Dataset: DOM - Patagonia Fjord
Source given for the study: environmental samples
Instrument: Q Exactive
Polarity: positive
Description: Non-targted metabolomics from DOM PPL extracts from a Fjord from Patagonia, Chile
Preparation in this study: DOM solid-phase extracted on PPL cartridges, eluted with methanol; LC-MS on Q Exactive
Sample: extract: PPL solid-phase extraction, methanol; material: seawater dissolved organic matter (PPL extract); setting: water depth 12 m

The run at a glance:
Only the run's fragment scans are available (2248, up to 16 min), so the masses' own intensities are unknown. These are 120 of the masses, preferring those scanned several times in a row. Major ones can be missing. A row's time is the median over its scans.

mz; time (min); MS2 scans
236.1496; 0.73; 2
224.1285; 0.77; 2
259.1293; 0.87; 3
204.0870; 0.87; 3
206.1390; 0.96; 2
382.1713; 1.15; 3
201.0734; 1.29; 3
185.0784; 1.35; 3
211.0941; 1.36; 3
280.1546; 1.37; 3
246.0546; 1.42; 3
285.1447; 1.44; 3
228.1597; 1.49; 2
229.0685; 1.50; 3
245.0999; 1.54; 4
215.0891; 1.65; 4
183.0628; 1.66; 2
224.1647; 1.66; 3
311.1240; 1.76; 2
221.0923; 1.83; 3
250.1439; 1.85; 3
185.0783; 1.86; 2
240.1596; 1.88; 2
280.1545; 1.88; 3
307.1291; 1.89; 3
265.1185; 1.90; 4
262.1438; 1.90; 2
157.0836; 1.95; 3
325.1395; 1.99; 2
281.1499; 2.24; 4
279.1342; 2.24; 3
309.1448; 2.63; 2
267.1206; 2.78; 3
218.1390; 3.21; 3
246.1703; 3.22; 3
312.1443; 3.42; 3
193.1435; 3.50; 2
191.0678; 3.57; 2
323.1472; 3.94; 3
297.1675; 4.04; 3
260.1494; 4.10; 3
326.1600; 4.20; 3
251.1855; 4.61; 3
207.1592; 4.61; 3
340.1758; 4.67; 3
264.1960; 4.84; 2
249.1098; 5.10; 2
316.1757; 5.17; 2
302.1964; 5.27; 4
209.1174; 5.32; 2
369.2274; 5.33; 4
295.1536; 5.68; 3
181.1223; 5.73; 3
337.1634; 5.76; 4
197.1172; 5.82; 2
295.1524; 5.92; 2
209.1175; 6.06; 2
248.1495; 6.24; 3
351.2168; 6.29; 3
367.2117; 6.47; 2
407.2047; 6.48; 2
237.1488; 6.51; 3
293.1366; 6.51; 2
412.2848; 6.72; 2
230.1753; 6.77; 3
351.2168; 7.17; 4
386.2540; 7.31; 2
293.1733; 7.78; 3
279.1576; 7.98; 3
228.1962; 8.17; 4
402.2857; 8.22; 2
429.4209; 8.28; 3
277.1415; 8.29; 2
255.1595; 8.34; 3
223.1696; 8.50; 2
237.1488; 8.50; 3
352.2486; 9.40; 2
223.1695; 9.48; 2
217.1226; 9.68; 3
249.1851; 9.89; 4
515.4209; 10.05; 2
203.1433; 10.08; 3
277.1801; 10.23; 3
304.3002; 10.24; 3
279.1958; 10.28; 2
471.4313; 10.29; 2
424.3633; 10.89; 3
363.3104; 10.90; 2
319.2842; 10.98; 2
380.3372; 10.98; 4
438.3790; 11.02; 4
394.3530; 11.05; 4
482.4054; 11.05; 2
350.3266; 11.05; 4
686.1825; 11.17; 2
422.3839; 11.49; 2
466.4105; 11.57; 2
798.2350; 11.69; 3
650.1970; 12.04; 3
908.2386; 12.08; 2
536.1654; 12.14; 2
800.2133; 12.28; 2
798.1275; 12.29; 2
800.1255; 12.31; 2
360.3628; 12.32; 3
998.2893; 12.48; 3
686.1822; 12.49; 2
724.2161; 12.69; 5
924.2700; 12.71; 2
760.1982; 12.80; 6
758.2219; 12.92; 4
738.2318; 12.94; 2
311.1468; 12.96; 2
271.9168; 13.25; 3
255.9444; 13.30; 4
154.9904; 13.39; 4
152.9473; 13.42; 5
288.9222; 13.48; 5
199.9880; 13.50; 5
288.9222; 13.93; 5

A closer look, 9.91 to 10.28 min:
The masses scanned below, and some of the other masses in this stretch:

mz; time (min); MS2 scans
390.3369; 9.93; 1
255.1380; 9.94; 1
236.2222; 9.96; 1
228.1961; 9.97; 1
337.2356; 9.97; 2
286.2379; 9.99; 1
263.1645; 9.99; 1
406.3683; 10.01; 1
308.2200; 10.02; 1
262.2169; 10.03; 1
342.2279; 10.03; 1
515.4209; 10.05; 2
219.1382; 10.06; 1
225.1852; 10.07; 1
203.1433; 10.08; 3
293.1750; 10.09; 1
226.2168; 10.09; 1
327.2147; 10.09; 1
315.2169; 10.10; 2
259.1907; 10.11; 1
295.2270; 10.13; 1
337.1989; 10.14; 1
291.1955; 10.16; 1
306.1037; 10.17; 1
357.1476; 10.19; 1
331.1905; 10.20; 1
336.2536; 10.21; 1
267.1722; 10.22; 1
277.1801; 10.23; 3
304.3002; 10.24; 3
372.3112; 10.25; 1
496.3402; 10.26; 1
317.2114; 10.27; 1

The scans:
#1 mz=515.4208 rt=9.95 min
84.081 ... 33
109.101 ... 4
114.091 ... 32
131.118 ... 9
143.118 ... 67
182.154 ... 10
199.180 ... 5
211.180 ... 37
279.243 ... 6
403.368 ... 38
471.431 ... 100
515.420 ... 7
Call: Ion C32H55N2O3+, likely [M+H]+ of C32H54N2O3; structure open. (p = 0.86). Class: Prenol lipids.
Peak formulas, by exact mass:
m/z 84.081 C5H10N+
m/z 109.101 C8H13+
m/z 114.091 C6H12NO+
m/z 131.118 C6H15N2O+
m/z 143.118 C7H15N2O+
m/z 182.154 C11H20NO+
m/z 199.180 C11H23N2O+
m/z 211.180 C12H23N2O+
m/z 279.243 C17H31N2O+
m/z 403.368 C26H47N2O+
m/z 471.431 C31H55N2O+
m/z 515.420 C32H55N2O3+ (precursor)

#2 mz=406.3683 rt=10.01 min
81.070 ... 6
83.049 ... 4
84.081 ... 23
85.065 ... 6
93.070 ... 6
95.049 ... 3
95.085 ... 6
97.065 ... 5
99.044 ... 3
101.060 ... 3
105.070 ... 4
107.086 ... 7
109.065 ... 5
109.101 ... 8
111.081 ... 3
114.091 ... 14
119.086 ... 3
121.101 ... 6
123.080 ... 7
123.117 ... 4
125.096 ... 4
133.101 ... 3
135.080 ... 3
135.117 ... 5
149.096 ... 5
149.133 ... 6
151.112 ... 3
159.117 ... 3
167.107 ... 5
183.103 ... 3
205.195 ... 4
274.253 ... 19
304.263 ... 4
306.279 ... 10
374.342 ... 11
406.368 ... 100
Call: Ion formula C26H48NO2+; adduct and structure open. (p = 0.94).
Peak formulas, by exact mass:
m/z 81.070 C6H9+
m/z 83.049 C5H7O+
m/z 84.081 C5H10N+
m/z 85.065 C5H9O+
m/z 93.070 C7H9+
m/z 95.049 C6H7O+
m/z 95.085 C7H11+
m/z 97.065 C6H9O+
m/z 99.044 C5H7O2+
m/z 101.060 C5H9O2+
m/z 105.070 C8H9+
m/z 107.086 C8H11+
m/z 109.065 C7H9O+
m/z 109.101 C8H13+
m/z 111.081 C7H11O+
m/z 114.091 C6H12NO+
m/z 119.086 C9H11+
m/z 123.117 C9H15+
m/z 125.096 C8H13O+
m/z 133.101 C10H13+
m/z 135.080 C9H11O+
m/z 135.117 C10H15+
m/z 149.096 C10H13O+
m/z 149.133 C11H17+
m/z 151.112 C10H15O+
m/z 159.117 C12H15+
m/z 167.107 C10H15O2+
m/z 205.195 C15H25+
m/z 274.253 C19H32N+
m/z 304.263 C20H34NO+
m/z 306.279 C20H36NO+
m/z 374.342 C25H44NO+
m/z 406.368 C26H48NO2+ (precursor)

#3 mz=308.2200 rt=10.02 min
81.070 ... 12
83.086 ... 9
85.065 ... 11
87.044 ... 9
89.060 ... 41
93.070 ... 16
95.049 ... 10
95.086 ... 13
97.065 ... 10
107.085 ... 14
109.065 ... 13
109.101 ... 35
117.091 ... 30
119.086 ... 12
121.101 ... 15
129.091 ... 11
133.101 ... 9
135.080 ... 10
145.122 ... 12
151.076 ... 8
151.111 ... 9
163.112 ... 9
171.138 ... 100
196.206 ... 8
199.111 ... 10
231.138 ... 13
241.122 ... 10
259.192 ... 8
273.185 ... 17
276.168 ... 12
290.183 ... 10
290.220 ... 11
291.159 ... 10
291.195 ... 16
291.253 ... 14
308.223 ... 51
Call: Ion formula C16H31NNaO3+; adduct and structure open. This ion alone may not settle the call. (p = 0.98).
Peak formulas, by exact mass:
m/z 81.070 C6H9+
m/z 83.086 C6H11+
m/z 85.065 C5H9O+
m/z 87.044 C4H7O2+
m/z 93.070 C7H9+
m/z 95.049 C6H7O+
m/z 95.086 C7H11+
m/z 97.065 C6H9O+
m/z 107.085 C8H11+
m/z 109.065 C7H9O+
m/z 109.101 C8H13+
m/z 117.091 C6H13O2+
m/z 119.086 C9H11+
m/z 129.091 C7H13O2+
m/z 133.101 C10H13+
m/z 135.080 C9H11O+
m/z 145.122 C8H17O2+
m/z 151.076 C9H11O2+
m/z 151.111 C10H15O+
m/z 163.112 C11H15O+
m/z 171.138 C10H19O2+
m/z 196.206 C13H26N+
m/z 308.223 C16H31NNaO3+ (precursor)

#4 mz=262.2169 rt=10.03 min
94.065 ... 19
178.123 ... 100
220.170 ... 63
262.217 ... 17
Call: Ion formula C17H28NO+; adduct and structure open. (p = 0.99).
Peak formulas, by exact mass:
m/z 94.065 C6H8N+
m/z 178.123 C11H16NO+
m/z 220.170 C14H22NO+
m/z 262.217 C17H28NO+ (precursor)

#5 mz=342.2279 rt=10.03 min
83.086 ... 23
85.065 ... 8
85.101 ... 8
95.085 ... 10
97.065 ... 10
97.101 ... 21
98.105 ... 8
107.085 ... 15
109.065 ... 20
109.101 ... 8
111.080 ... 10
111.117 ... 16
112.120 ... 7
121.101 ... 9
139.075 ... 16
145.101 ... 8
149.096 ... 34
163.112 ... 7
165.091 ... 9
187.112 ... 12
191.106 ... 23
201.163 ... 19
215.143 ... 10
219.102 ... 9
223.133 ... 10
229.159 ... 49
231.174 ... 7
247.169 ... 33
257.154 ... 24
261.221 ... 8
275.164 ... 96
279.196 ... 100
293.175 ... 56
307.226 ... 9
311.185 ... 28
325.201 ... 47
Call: Ion C18H32NO5+, likely [M+NH4]+ of C18H28O5; structure open. (p = 0.96).
Peak formulas, by exact mass:
m/z 83.086 C6H11+
m/z 85.065 C5H9O+
m/z 85.101 C6H13+
m/z 95.085 C7H11+
m/z 97.065 C6H9O+
m/z 97.101 C7H13+
m/z 107.085 C8H11+
m/z 109.065 C7H9O+
m/z 109.101 C8H13+
m/z 111.080 C7H11O+
m/z 111.117 C8H15+
m/z 139.075 C8H11O2+
m/z 145.101 C11H13+
m/z 149.096 C10H13O+
m/z 163.112 C11H15O+
m/z 165.091 C10H13O2+
m/z 187.112 C13H15O+
m/z 201.163 C15H21+
m/z 215.143 C15H19O+
m/z 223.133 C13H19O3+
m/z 229.159 C16H21O+
m/z 231.174 C16H23O+
m/z 247.169 C16H23O2+
m/z 257.154 C17H21O2+
m/z 275.164 C17H23O3+
m/z 279.196 C17H27O3+
m/z 293.175 C17H25O4+
m/z 311.185 C17H27O5+
m/z 325.201 C18H29O5+

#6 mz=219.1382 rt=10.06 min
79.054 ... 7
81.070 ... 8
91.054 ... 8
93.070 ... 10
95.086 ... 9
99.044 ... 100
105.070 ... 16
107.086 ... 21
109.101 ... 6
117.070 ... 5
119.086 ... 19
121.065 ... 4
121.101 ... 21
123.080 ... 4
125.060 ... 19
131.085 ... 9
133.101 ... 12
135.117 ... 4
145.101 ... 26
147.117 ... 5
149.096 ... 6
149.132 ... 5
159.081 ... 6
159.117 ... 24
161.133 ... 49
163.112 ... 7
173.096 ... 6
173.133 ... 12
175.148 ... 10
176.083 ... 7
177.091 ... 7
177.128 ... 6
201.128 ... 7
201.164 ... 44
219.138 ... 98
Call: Ion formula C14H19O2+; adduct and structure open. (p = 0.99).
Peak formulas, by exact mass:
m/z 79.054 C6H7+
m/z 81.070 C6H9+
m/z 91.054 C7H7+
m/z 93.070 C7H9+
m/z 95.086 C7H11+
m/z 99.044 C5H7O2+
m/z 105.070 C8H9+
m/z 107.086 C8H11+
m/z 109.101 C8H13+
m/z 117.070 C9H9+
m/z 119.086 C9H11+
m/z 121.065 C8H9O+
m/z 125.060 C7H9O2+
m/z 131.085 C10H11+
m/z 133.101 C10H13+
m/z 135.117 C10H15+
m/z 145.101 C11H13+
m/z 147.117 C11H15+
m/z 149.096 C10H13O+
m/z 149.132 C11H17+
m/z 159.081 C11H11O+
m/z 159.117 C12H15+
m/z 161.133 C12H17+
m/z 163.112 C11H15O+
m/z 173.096 C12H13O+
m/z 173.133 C13H17+
m/z 175.148 C13H19+
m/z 177.091 C11H13O2+
m/z 177.128 C12H17O+
m/z 201.128 C14H17O+
m/z 219.138 C14H19O2+ (precursor)

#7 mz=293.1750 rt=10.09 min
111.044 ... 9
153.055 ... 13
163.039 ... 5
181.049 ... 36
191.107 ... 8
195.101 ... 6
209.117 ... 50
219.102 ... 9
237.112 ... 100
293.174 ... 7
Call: Ion C17H25O4+, likely [M+H]+ of C17H24O4; structure open. (p = 0.84).
Peak formulas, by exact mass:
m/z 111.044 C6H7O2+
m/z 153.055 C8H9O3+
m/z 163.039 C9H7O3+
m/z 181.049 C9H9O4+
m/z 191.107 C12H15O2+
m/z 195.101 C11H15O3+
m/z 209.117 C12H17O3+
m/z 219.102 C13H15O3+
m/z 237.112 C13H17O4+
m/z 293.174 C17H25O4+ (precursor)

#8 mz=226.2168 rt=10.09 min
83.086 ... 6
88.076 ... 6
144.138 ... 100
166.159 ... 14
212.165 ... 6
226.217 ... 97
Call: Ion formula C14H28NO+; adduct and structure open. (p = 1.00).
Peak formulas, by exact mass:
m/z 83.086 C6H11+
m/z 88.076 C4H10NO+
m/z 144.138 C8H18NO+
m/z 166.159 C11H20N+
m/z 226.217 C14H28NO+ (precursor)

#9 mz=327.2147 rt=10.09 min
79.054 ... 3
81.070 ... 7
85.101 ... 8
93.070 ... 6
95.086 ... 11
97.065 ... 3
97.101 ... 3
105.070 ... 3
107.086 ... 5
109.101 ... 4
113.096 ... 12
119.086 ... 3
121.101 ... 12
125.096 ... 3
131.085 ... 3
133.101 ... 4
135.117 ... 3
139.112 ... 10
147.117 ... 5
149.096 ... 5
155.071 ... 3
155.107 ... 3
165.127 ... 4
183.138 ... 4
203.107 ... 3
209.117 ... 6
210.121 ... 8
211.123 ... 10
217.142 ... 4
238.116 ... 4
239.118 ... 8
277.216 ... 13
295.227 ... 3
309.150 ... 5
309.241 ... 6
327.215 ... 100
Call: Small ions: 165.127 C11H17O+, 155.107 C9H15O2+, 147.117 C11H15+, 139.112 C9H15O+, 135.117 C10H15+, 133.101 C10H13+, 131.085 C10H11+, 125.096 C8H13O+, 119.086 C9H11+, 113.096 C7H13O+, 109.101 C8H13+, 107.086 C8H11+, 105.070 C8H9+, 97.101 C7H13+, 97.065 C6H9O+, 95.086 C7H11+, 93.070 C7H9+, 85.101 C6H13+, 81.070 C6H9+, 79.054 C6H7+.

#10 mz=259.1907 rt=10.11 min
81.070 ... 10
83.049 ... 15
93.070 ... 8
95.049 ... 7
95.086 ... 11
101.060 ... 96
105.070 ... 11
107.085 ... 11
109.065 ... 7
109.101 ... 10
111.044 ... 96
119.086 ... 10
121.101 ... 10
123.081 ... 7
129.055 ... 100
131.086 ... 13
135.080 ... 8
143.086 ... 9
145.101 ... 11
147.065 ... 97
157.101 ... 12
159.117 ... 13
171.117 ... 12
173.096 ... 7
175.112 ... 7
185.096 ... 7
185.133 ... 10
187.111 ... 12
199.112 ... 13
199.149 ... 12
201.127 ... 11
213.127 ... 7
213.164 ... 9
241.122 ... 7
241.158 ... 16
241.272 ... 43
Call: Ion C14H27O4+, likely [M+H]+ of C14H26O4; structure open. (p = 0.97).
Peak formulas, by exact mass:
m/z 81.070 C6H9+
m/z 83.049 C5H7O+
m/z 93.070 C7H9+
m/z 95.049 C6H7O+
m/z 95.086 C7H11+
m/z 101.060 C5H9O2+
m/z 105.070 C8H9+
m/z 107.085 C8H11+
m/z 109.065 C7H9O+
m/z 109.101 C8H13+
m/z 111.044 C6H7O2+
m/z 119.086 C9H11+
m/z 129.055 C6H9O3+
m/z 131.086 C10H11+
m/z 135.080 C9H11O+
m/z 143.086 C11H11+
m/z 145.101 C11H13+
m/z 147.065 C6H11O4+
m/z 157.101 C12H13+
m/z 159.117 C12H15+
m/z 171.117 C13H15+
m/z 175.112 C12H15O+

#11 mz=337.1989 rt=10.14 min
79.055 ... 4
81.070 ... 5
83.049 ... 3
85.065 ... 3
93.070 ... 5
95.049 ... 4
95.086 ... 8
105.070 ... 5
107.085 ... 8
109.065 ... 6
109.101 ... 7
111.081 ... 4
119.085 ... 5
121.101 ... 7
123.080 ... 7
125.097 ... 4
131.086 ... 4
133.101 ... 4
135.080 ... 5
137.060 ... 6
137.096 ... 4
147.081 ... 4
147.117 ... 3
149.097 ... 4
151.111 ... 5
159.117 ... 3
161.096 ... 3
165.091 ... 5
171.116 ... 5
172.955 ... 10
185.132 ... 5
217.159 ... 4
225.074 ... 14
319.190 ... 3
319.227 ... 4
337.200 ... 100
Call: Ion C17H30NaO5+, likely [M+Na]+ of C17H30O5; structure open. This ion alone may not settle the call. (p = 0.82).
Peak formulas, by exact mass:
m/z 79.055 C6H7+
m/z 81.070 C6H9+
m/z 83.049 C5H7O+
m/z 85.065 C5H9O+
m/z 93.070 C7H9+
m/z 95.049 C6H7O+
m/z 95.086 C7H11+
m/z 105.070 C8H9+
m/z 107.085 C8H11+
m/z 109.065 C7H9O+
m/z 109.101 C8H13+
m/z 111.081 C7H11O+
m/z 119.085 C9H11+
m/z 125.097 C8H13O+
m/z 131.086 C10H11+
m/z 133.101 C10H13+
m/z 135.080 C9H11O+
m/z 137.060 C8H9O2+
m/z 137.096 C9H13O+
m/z 147.081 C10H11O+
m/z 147.117 C11H15+
m/z 149.097 C10H13O+
m/z 151.111 C10H15O+
m/z 159.117 C12H15+
m/z 161.096 C11H13O+
m/z 165.091 C10H13O2+
m/z 171.116 C13H15+
m/z 185.132 C14H17+
m/z 217.159 C15H21O+
m/z 225.074 C9H14NaO5+
m/z 337.200 C17H30NaO5+ (precursor)

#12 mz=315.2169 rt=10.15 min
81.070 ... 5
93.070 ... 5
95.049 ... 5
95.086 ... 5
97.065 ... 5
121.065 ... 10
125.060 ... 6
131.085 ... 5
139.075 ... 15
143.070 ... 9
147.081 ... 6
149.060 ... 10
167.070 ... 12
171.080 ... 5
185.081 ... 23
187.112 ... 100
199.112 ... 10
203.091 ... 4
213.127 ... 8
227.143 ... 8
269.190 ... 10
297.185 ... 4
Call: Comes out with scan 11, and together they fit one molecule, C17H30O5, as [M+Na]+ there and [M+H]+ here. The ion is then C17H31O5+.

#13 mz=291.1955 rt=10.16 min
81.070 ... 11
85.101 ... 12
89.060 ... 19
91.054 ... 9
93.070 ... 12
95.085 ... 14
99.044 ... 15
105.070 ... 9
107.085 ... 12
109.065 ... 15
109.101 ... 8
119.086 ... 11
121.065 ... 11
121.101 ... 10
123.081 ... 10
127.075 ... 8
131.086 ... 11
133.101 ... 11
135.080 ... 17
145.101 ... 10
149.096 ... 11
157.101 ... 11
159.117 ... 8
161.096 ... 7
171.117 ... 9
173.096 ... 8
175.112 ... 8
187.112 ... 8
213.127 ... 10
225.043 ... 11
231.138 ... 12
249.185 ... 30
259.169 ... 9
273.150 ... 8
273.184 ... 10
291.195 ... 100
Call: Ion formula C18H27O3+; adduct and structure open. (p = 0.99).
Peak formulas, by exact mass:
m/z 81.070 C6H9+
m/z 85.101 C6H13+
m/z 91.054 C7H7+
m/z 93.070 C7H9+
m/z 95.085 C7H11+
m/z 99.044 C5H7O2+
m/z 105.070 C8H9+
m/z 107.085 C8H11+
m/z 109.065 C7H9O+
m/z 109.101 C8H13+
m/z 119.086 C9H11+
m/z 121.065 C8H9O+
m/z 127.075 C7H11O2+
m/z 131.086 C10H11+
m/z 133.101 C10H13+
m/z 135.080 C9H11O+
m/z 145.101 C11H13+
m/z 149.096 C10H13O+
m/z 157.101 C12H13+
m/z 159.117 C12H15+
m/z 161.096 C11H13O+
m/z 171.117 C13H15+
m/z 173.096 C12H13O+
m/z 175.112 C12H15O+
m/z 187.112 C13H15O+
m/z 213.127 C15H17O+
m/z 231.138 C15H19O2+
m/z 249.185 C16H25O2+
m/z 259.169 C17H23O2+
m/z 273.184 C18H25O2+
m/z 291.195 C18H27O3+ (precursor)

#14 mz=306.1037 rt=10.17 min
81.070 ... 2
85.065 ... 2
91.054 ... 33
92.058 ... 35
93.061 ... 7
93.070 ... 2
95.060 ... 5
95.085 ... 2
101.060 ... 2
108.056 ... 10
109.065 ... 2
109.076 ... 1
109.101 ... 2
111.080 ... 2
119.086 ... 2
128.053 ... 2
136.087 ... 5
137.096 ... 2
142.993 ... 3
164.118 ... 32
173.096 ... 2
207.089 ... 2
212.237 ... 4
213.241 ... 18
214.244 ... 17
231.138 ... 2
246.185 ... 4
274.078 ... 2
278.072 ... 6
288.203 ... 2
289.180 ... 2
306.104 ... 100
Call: Tentative composition C11H21N3O3PS+. (p = 0.65).
Peak formulas, by exact mass:
m/z 81.070 C6H9+
m/z 91.054 C7H7+
m/z 93.070 C7H9+
m/z 95.060 C5H7N2+
m/z 95.085 C7H11+
m/z 108.056 C5H6N3+
m/z 109.076 C6H9N2+
m/z 109.101 C8H13+
m/z 119.086 C9H11+
m/z 128.053 C6H10NS+
m/z 136.087 C7H10N3+
m/z 142.993 C2H8O3PS+
m/z 164.118 C9H14N3+
m/z 207.089 C7H16N2O3P+
m/z 278.072 C9H17N3O3PS+
m/z 306.104 C11H21N3O3PS+ (precursor)

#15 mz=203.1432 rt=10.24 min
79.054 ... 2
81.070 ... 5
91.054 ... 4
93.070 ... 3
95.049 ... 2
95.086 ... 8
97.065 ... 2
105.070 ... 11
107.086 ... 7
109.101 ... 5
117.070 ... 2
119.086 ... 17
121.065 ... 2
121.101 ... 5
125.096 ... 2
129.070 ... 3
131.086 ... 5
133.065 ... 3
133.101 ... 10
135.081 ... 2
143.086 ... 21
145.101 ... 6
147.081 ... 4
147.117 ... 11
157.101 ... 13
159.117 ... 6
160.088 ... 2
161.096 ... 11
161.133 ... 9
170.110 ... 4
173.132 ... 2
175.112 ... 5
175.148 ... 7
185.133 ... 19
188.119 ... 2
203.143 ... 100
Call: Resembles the [M+H-2H2O]+ spectrum of Dihydrojasmonic Acid (CCCCCC1C(=O)CCC1CC(=O)O, m/z 177.1274); the precursor differs by +C2H2. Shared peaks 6, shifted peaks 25. Ion formula C14H19O+. Probably C2H2 more (two carbons and a double bond); the site is not known. The formula is firmer than the structure.
Peak formulas, by exact mass:
m/z 79.054 C6H7+
m/z 81.070 C6H9+
m/z 91.054 C7H7+
m/z 93.070 C7H9+
m/z 95.049 C6H7O+
m/z 95.086 C7H11+
m/z 97.065 C6H9O+
m/z 105.070 C8H9+
m/z 107.086 C8H11+
m/z 109.101 C8H13+
m/z 117.070 C9H9+
m/z 119.086 C9H11+
m/z 121.065 C8H9O+
m/z 131.086 C10H11+
m/z 133.065 C9H9O+
m/z 133.101 C10H13+
m/z 135.081 C9H11O+
m/z 143.086 C11H11+
m/z 145.101 C11H13+
m/z 147.081 C10H11O+
m/z 147.117 C11H15+
m/z 157.101 C12H13+
m/z 159.117 C12H15+
m/z 161.096 C11H13O+
m/z 161.133 C12H17+
m/z 170.110 C13H14+•
m/z 173.132 C13H17+
m/z 175.112 C12H15O+
m/z 175.148 C13H19+
m/z 185.133 C14H17+
m/z 203.143 C14H19O+ (precursor)

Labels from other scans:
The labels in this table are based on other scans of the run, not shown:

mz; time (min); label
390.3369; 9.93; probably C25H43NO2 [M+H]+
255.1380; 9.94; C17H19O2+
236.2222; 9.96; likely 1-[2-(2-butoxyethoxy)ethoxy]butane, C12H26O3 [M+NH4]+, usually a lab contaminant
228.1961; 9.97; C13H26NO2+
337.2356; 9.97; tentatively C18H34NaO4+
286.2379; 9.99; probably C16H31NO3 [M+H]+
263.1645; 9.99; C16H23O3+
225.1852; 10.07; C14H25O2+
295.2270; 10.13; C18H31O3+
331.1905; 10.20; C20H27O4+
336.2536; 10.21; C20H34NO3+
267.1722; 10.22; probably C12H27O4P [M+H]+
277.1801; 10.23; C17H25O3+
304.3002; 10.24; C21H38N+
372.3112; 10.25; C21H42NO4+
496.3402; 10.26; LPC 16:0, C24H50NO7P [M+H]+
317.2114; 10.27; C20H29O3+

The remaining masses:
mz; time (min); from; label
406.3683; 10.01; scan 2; C26H48NO2+
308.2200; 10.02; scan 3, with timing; probably [M+Na]+ of the molecule that gives 286.2379 (C16H31NO3)
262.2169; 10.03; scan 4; C17H28NO+
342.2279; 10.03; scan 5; probably C18H28O5 [M+NH4]+
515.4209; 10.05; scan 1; probably C32H54N2O3 [M+H]+
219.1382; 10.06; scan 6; C14H19O2+
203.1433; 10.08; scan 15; C14H19O+
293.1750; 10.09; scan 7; probably C17H24O4 [M+H]+
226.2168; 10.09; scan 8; C14H28NO+
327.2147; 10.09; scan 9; unlabelled
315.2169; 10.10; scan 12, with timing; probably [M+H]+ of the molecule that gives 337.1989 (C17H30O5)
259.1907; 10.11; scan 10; probably C14H26O4 [M+H]+
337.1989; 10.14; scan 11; probably C17H30O5 [M+Na]+
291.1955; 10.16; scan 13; C18H27O3+
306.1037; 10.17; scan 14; tentatively C11H21N3O3PS+
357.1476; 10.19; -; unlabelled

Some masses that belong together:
- At 9.99 min, 2 masses probably come from one molecule, C16H31NO3: 286.2379 [M+H]+ and 308.2200 [M+Na]+.
- At 10.14 min, 2 masses probably come from one molecule, C17H30O5: 337.1989 [M+Na]+ and 315.2169 [M+H]+.